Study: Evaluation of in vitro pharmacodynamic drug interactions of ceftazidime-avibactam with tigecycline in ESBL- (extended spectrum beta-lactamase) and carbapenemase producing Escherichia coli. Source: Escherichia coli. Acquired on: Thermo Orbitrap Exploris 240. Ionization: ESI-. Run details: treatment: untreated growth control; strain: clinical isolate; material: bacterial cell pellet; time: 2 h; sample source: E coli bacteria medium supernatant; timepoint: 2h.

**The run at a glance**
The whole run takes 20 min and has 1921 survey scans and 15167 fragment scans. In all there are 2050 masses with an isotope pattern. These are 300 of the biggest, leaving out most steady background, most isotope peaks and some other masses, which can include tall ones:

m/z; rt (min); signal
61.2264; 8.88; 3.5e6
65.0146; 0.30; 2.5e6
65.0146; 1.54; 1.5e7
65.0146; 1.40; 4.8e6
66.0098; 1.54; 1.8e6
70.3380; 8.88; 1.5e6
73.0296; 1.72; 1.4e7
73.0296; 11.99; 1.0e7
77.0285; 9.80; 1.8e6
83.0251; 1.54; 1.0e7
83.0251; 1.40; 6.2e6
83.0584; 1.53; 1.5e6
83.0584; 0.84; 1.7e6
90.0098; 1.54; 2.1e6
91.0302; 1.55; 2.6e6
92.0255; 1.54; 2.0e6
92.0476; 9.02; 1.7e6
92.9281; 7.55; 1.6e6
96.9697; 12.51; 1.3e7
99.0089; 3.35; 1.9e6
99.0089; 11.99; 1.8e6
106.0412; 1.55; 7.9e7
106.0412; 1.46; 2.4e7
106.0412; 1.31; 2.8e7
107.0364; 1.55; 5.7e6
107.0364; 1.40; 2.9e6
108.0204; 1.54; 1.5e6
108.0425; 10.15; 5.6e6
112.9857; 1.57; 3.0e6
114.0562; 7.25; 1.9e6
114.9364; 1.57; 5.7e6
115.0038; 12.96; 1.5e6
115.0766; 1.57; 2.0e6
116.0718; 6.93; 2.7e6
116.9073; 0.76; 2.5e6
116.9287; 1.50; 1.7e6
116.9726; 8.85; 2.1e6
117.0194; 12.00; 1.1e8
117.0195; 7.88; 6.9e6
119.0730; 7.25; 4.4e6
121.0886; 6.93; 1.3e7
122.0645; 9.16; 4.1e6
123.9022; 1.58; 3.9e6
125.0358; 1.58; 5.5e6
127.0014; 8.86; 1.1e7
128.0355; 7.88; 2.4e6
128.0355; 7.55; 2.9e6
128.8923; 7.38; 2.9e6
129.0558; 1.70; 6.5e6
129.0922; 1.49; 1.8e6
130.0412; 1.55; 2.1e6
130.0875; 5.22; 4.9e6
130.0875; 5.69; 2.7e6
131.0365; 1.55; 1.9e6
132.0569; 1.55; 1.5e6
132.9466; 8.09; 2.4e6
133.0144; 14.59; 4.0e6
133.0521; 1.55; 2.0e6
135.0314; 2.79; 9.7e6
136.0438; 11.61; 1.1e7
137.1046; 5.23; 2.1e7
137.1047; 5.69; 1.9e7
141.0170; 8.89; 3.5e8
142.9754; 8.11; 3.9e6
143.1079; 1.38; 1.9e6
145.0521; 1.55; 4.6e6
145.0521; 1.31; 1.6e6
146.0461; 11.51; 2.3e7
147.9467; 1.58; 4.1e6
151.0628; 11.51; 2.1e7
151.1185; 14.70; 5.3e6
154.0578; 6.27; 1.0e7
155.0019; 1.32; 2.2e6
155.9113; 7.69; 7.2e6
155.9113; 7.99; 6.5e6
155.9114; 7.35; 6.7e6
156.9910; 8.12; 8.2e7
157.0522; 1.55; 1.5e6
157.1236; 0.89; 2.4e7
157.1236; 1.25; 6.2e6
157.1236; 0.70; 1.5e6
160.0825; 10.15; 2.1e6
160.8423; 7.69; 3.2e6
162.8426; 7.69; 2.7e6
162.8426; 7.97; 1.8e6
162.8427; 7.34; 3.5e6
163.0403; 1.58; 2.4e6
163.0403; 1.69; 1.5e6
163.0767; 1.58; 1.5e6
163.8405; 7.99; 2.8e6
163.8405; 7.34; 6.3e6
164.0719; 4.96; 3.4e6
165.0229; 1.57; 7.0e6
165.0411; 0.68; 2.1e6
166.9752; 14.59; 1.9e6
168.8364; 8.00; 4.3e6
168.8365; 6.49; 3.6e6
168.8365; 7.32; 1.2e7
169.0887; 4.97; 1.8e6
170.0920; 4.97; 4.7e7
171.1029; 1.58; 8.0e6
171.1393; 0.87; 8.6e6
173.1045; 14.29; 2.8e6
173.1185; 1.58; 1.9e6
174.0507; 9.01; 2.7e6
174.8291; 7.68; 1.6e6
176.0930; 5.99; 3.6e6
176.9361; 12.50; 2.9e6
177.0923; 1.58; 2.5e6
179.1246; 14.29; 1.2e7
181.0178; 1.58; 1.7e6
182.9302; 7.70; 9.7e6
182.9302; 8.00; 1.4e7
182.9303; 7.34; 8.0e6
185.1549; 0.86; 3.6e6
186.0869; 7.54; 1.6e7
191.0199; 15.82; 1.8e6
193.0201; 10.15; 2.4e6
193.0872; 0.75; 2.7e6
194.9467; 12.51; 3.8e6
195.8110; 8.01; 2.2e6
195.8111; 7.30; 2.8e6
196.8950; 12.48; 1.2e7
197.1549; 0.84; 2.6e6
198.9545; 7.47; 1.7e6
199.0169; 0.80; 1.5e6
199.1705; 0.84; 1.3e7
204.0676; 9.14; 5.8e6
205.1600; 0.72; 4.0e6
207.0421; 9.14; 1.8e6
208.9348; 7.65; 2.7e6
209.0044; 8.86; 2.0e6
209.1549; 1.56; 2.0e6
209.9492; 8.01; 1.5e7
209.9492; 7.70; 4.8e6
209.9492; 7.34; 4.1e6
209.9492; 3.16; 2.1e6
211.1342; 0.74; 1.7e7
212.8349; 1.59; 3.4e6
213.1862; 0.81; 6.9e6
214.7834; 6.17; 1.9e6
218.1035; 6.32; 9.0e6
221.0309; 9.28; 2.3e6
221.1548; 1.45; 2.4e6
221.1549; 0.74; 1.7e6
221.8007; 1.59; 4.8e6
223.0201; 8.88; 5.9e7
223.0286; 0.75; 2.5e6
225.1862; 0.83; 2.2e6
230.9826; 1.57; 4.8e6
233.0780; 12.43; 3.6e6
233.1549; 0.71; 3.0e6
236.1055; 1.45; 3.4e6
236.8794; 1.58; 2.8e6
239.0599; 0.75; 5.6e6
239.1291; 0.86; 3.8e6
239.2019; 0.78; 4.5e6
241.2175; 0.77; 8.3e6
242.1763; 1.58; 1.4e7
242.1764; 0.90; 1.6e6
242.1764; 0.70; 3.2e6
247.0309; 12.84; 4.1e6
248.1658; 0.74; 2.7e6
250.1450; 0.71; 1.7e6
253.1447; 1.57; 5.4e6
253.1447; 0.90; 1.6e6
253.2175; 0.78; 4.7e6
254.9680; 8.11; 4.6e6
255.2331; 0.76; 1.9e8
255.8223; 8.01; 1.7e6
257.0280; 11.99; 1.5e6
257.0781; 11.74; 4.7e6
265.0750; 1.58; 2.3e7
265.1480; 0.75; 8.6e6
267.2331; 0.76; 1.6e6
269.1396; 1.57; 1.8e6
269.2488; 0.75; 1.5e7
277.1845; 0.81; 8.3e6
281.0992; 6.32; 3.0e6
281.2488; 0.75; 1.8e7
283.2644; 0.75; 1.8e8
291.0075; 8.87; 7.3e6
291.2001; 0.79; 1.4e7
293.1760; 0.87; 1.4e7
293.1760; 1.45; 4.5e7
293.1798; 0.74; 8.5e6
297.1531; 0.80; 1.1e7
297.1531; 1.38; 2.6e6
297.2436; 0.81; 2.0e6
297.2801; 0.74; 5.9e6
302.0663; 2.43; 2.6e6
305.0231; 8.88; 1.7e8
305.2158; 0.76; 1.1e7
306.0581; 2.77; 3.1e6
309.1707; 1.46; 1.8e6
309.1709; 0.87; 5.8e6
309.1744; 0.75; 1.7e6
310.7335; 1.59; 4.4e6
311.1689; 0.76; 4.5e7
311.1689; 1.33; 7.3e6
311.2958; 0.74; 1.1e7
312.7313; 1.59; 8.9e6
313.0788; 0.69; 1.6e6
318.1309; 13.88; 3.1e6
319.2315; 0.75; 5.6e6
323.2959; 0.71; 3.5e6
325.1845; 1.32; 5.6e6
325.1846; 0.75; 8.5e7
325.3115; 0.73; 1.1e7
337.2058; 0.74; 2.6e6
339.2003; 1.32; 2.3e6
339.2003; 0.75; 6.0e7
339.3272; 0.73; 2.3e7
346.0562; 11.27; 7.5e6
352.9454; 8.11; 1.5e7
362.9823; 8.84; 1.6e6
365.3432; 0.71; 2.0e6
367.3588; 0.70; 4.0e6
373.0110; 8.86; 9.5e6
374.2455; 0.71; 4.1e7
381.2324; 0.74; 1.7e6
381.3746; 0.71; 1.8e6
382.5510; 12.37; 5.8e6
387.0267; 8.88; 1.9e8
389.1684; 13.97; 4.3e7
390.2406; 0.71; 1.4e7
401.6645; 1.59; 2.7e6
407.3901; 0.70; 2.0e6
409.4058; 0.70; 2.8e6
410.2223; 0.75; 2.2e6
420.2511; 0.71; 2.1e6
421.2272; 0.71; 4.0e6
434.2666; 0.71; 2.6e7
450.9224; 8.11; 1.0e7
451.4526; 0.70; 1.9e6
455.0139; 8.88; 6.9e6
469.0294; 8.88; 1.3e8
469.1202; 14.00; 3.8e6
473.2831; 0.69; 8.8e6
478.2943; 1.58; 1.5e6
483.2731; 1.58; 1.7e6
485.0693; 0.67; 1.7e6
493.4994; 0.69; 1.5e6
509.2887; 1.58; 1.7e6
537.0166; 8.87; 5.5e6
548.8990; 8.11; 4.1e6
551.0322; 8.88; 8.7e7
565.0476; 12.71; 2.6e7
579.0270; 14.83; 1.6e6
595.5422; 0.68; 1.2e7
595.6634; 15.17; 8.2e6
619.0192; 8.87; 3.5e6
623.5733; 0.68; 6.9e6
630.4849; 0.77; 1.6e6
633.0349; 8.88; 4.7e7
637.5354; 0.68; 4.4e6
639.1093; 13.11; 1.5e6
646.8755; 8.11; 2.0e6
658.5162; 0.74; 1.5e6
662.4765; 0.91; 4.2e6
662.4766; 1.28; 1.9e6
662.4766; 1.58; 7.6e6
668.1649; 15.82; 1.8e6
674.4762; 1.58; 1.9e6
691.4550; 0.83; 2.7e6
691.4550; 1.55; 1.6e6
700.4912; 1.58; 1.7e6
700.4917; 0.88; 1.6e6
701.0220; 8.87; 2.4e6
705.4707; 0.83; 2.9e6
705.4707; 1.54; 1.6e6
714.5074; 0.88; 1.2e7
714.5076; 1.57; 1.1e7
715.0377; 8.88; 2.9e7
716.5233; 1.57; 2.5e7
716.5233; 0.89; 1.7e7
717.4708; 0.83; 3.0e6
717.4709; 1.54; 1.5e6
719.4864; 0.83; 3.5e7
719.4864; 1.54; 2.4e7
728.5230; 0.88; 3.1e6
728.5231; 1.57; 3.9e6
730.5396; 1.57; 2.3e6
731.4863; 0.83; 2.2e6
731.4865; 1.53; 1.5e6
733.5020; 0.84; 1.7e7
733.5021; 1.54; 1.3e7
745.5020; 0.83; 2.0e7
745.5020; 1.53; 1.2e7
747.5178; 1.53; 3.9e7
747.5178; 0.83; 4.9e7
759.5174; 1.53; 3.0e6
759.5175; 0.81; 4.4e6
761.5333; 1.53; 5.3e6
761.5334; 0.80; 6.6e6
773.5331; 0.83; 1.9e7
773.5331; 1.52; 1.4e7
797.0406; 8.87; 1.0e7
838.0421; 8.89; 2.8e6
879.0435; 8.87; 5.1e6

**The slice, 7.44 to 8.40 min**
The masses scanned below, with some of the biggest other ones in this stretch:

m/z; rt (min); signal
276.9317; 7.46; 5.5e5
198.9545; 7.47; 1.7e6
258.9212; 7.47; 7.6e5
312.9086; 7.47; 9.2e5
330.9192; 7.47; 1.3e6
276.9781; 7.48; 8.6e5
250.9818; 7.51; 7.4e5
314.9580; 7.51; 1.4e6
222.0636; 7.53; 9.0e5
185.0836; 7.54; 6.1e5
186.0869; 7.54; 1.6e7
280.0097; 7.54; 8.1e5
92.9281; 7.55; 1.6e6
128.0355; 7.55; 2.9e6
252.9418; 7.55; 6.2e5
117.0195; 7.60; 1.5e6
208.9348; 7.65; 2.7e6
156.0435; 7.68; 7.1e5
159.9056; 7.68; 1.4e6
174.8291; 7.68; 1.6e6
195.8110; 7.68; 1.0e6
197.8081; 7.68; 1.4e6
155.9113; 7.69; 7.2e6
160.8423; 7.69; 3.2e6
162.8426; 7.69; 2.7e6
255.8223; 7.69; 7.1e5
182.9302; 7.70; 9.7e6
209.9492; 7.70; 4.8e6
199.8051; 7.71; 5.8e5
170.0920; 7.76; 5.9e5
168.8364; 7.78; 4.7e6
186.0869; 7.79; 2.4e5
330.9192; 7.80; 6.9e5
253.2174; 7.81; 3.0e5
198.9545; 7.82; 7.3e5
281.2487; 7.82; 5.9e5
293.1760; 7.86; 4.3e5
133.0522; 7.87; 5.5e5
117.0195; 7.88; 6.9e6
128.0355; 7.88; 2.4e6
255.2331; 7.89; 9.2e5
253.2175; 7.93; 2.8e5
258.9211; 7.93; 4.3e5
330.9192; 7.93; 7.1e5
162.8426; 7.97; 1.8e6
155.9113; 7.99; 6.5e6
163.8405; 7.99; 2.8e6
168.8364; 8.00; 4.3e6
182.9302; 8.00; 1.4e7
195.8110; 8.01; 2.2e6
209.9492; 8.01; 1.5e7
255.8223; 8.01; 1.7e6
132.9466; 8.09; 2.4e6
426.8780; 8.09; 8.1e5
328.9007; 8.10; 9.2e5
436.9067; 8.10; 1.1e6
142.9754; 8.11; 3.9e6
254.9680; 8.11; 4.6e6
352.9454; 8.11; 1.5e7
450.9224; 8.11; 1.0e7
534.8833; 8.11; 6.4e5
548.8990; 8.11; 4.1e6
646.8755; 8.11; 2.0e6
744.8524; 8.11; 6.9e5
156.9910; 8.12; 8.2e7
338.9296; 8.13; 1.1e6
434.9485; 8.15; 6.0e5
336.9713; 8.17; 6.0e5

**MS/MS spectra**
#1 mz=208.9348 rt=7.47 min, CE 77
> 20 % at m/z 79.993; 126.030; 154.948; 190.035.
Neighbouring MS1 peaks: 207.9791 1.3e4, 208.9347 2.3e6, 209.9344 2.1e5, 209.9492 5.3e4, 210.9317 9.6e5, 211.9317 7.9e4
Tentative composition C5H3Cl2N2OS-. A better scan would help confirm this. Much of the strong signal is not assigned to this ion.

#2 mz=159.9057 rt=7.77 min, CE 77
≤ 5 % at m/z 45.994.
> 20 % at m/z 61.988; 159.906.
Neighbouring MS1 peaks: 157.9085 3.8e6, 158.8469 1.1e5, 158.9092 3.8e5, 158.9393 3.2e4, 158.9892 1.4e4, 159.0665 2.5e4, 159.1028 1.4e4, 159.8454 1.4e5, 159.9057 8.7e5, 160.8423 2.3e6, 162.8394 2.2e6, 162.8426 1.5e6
Reads as inorganic or metal-containing ion. A better scan would help confirm this.

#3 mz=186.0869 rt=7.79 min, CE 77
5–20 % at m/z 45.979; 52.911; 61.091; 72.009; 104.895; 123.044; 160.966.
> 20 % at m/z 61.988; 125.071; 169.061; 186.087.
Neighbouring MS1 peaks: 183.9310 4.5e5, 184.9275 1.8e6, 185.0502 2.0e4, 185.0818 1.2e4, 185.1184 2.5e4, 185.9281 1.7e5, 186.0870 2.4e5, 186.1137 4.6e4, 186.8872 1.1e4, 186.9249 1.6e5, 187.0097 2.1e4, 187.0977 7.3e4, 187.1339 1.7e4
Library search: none. No formula scored well. Precursor loses NH3 to 169.061. The spectrum may be mixed.

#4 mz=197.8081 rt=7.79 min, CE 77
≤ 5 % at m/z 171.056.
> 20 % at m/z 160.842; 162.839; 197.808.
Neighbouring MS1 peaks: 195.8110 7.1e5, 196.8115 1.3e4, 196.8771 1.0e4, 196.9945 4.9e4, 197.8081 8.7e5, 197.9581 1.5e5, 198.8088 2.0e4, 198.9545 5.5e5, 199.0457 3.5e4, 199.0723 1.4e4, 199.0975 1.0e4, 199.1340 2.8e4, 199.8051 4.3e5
Reads as inorganic or metal-containing ion. A better scan would help confirm this.

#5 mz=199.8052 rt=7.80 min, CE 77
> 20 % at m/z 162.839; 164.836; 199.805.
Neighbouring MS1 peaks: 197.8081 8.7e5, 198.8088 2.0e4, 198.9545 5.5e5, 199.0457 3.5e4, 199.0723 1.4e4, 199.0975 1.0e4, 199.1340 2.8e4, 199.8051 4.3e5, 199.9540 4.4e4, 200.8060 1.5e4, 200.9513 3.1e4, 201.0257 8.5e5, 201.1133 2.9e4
Reads as inorganic or metal-containing ion. A better scan would help confirm this.

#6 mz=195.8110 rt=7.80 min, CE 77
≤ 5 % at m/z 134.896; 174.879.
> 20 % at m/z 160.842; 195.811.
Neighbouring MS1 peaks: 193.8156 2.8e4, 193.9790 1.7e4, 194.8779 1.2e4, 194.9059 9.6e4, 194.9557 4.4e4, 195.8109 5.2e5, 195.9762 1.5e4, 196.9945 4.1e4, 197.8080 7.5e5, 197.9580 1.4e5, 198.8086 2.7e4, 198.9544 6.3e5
Reads as inorganic or metal-containing ion. A better scan would help confirm this.

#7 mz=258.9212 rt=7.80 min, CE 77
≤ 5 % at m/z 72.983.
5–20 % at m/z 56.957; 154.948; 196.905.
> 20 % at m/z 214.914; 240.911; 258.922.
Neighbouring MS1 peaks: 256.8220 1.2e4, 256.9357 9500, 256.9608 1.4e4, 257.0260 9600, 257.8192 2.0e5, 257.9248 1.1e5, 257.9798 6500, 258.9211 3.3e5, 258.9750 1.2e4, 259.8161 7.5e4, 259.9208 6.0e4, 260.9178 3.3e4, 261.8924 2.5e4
Reads as inorganic or metal-containing ion.

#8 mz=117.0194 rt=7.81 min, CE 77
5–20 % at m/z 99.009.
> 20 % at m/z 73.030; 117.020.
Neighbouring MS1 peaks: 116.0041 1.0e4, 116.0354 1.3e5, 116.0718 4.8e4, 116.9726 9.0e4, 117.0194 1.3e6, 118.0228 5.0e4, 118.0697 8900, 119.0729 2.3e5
[M-H]- of C4H6O4; a weak lead is Succinic acid, O=C(O)CCC(=O)O or something close to it.
Possible structures for C4H6O4 [M-H]- (probability):
- 0.47 Succinic acid, O=C(O)CCC(=O)O
- 0.53 none of these

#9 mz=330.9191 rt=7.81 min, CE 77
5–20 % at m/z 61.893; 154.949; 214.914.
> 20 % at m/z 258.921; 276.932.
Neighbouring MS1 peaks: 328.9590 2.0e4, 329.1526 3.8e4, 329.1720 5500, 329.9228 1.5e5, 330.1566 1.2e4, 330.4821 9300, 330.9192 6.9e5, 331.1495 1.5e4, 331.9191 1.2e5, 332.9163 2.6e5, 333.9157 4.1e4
Reads as inorganic or metal-containing ion.

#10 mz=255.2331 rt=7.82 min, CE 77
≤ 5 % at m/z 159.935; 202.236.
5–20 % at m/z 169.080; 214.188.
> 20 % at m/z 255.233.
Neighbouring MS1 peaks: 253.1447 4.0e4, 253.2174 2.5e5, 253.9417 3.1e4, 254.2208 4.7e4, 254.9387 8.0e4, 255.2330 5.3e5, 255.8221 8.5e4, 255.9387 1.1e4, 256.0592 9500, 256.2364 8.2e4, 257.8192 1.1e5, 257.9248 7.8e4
The ion is C16H31O2-.

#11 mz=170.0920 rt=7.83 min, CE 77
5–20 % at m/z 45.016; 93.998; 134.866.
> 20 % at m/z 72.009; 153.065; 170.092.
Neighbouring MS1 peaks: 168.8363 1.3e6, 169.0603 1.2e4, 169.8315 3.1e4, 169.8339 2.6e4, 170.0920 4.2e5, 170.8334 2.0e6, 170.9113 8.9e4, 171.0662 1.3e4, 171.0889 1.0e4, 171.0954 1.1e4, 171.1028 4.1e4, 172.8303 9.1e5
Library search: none. No formula scored well. Precursor loses NH3 to 153.065.

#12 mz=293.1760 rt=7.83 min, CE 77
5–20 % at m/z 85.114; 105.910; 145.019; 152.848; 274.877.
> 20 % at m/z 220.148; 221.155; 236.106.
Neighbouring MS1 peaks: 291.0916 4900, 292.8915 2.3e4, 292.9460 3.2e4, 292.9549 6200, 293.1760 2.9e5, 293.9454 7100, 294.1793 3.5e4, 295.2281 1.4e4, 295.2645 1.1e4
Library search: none. Ranked ion formulas (unconfirmed): C17H25O4- 0.85.

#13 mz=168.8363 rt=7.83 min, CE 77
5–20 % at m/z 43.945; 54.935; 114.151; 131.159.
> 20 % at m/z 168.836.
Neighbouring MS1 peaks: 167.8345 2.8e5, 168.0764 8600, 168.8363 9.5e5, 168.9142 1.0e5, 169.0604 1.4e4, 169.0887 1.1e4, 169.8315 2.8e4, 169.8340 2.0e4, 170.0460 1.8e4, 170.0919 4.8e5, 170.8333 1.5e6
Reads as inorganic or metal-containing ion. A better scan would help confirm this.

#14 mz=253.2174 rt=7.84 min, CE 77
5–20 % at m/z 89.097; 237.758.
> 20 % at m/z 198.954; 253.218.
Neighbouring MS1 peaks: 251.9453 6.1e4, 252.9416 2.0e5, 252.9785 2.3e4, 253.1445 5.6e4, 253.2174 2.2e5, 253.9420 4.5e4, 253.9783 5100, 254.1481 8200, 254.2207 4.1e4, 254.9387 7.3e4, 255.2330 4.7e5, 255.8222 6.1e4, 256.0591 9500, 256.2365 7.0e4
The ion is C16H29O2-. The spectrum may be mixed.

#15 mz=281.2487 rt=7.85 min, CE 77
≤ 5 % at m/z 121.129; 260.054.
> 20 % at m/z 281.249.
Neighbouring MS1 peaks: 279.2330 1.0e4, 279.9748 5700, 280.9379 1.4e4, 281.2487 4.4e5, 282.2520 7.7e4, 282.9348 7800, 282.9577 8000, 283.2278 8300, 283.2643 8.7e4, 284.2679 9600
The ion is C18H33O2-. A better scan would help confirm this.

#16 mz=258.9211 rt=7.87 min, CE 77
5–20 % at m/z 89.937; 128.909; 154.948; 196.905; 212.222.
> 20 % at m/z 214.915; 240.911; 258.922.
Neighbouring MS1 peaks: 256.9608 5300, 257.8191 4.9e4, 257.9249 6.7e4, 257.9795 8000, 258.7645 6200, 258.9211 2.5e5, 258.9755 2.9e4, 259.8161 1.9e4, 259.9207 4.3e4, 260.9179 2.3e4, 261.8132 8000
Reads as inorganic or metal-containing ion.

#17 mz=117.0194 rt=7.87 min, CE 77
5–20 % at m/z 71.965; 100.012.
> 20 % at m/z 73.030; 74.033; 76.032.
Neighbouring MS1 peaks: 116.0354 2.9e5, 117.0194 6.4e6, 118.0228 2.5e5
C4H5O4-; most likely C4H6O4 as [M-H]-. No structure assigned. Much of the strong signal is not assigned to this ion.

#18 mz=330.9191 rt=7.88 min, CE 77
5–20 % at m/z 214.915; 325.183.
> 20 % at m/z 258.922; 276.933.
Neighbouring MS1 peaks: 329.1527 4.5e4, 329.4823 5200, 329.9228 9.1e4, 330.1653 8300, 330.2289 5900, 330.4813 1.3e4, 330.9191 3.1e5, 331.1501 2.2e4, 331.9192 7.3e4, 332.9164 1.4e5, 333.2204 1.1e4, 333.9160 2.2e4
Reads as inorganic or metal-containing ion.

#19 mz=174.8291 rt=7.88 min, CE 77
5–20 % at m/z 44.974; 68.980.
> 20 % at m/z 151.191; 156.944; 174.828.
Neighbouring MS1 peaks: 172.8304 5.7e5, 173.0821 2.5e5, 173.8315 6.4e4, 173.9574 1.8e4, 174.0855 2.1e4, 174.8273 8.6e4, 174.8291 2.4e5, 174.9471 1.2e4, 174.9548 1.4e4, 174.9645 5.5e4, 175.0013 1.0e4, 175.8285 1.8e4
Reads as inorganic or metal-containing ion.

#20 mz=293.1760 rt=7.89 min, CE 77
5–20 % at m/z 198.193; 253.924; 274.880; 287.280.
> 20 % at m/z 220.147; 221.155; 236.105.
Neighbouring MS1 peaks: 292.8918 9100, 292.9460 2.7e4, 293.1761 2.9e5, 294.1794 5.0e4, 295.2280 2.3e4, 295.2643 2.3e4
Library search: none. Ranked ion formulas (unconfirmed): C17H25O4- 0.88.

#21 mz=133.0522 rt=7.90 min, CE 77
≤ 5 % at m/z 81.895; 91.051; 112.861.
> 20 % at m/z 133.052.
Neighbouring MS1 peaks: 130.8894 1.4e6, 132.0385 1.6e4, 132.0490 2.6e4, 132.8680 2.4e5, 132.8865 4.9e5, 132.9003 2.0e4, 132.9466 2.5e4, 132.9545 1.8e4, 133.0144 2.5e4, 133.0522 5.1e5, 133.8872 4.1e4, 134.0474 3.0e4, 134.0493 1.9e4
Tentative composition C6H5N4-. The spectrum may be mixed.

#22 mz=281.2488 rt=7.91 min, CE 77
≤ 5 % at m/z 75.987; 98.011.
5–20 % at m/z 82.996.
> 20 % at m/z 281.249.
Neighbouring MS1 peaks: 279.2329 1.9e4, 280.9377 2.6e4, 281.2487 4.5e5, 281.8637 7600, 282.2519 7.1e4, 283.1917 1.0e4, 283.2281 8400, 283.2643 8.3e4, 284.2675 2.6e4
The ion is C18H33O2-.

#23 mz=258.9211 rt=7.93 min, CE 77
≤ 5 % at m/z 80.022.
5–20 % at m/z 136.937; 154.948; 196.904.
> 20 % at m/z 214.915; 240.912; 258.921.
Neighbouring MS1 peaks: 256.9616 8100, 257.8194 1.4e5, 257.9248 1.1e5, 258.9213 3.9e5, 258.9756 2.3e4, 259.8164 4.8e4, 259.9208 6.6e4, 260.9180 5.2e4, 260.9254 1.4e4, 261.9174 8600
Reads as inorganic or metal-containing ion.

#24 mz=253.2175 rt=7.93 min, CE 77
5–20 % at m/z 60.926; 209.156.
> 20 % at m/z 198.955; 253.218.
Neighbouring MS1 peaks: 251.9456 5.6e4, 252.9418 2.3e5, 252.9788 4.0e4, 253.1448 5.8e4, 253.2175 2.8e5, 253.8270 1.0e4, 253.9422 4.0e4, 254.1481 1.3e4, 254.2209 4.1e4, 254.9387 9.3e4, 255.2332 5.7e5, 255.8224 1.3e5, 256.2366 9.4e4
The ion is C16H29O2-. The spectrum may be mixed.

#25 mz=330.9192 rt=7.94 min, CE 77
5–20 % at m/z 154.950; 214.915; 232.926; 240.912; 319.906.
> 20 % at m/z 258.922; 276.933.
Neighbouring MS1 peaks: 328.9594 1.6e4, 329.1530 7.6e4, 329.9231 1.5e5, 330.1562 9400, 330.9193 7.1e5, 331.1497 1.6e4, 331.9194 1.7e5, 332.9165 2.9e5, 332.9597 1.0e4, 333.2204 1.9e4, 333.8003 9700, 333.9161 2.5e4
Reads as inorganic or metal-containing ion.

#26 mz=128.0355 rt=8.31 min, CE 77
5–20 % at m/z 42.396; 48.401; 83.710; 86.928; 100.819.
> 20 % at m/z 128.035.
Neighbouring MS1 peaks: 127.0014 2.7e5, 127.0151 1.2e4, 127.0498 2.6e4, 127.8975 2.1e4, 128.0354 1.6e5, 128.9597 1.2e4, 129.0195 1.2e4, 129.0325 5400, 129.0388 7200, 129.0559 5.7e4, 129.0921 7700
The ion is C5H6NO3-. A better scan would help confirm this.

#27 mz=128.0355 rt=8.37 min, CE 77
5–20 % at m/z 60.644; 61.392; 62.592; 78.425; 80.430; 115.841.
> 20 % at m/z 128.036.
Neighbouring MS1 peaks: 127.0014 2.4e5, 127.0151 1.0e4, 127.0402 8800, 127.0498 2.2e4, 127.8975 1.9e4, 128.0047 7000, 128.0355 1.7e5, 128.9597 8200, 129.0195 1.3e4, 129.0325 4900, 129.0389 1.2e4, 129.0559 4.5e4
The ion is C5H6NO3-. A better scan would help confirm this.

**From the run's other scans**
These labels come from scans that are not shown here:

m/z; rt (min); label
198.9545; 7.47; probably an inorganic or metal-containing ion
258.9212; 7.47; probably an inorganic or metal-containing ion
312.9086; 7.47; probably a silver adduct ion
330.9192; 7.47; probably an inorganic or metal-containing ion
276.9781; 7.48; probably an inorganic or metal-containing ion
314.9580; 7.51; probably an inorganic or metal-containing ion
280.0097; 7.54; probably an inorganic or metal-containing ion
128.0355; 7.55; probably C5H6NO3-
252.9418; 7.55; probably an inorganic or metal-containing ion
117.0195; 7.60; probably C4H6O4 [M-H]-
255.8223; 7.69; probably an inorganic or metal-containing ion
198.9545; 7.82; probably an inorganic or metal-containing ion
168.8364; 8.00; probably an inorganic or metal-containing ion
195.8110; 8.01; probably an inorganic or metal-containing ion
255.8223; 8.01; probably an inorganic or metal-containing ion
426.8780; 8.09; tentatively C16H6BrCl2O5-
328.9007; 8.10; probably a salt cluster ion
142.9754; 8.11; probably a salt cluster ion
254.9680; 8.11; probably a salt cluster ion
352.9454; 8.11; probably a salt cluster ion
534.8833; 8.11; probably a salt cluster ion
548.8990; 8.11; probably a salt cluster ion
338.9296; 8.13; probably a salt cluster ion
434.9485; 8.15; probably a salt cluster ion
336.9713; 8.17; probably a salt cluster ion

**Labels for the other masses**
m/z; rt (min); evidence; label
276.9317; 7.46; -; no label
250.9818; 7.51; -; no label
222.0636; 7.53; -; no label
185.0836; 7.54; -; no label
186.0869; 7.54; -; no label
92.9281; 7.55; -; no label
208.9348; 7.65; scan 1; tentatively C5H3Cl2N2OS- (the spectrum may be mixed)
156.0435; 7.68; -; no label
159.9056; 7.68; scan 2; probably an inorganic or metal-containing ion
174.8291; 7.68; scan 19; probably an inorganic or metal-containing ion
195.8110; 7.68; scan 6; probably an inorganic or metal-containing ion
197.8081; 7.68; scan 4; probably an inorganic or metal-containing ion
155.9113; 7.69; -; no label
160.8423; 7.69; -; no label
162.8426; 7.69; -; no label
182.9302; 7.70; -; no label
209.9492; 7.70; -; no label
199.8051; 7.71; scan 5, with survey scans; probably an isotope peak of 197.8081
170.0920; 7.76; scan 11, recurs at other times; no label (perhaps background, or a peak's tail)
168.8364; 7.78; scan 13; probably an inorganic or metal-containing ion
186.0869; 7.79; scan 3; no label
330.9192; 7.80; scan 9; probably an inorganic or metal-containing ion
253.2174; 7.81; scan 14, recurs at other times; probably C16H29O2- (the spectrum may be mixed) (perhaps background, or a peak's tail)
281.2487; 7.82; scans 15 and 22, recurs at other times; probably C18H33O2- (perhaps background, or a peak's tail)
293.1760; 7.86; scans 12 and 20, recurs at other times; no label (perhaps background, or a peak's tail)
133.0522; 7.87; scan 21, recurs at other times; tentatively C6H5N4- (the spectrum may be mixed) (perhaps background, or a peak's tail)
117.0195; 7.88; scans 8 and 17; tentatively Succinic acid or an isomer, C4H6O4 [M-H]-
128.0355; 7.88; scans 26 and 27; probably C5H6NO3-
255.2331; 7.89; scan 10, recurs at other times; probably C16H31O2- (perhaps background, or a peak's tail)
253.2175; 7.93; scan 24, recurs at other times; probably C16H29O2- (the spectrum may be mixed) (perhaps background, or a peak's tail)
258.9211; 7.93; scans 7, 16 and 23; probably an inorganic or metal-containing ion
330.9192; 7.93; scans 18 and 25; probably an inorganic or metal-containing ion
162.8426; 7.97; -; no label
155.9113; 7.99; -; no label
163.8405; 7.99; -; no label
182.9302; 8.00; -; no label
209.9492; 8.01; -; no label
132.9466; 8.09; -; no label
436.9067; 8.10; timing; probably [M+HCOO]- of the molecule that gives 426.8780 (tentatively C16H6BrClO5)
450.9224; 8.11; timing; probably [M+CH3COO]- of the molecule that gives 426.8780 (tentatively C16H6BrClO5)
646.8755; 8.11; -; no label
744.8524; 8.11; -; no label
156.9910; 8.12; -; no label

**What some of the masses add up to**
- At 8.09 min, 3 masses probably come from one molecule, C16H6BrClO5: 426.8780 [M+Cl]-, 436.9067 [M+HCOO]- and 450.9224 [M+CH3COO]-.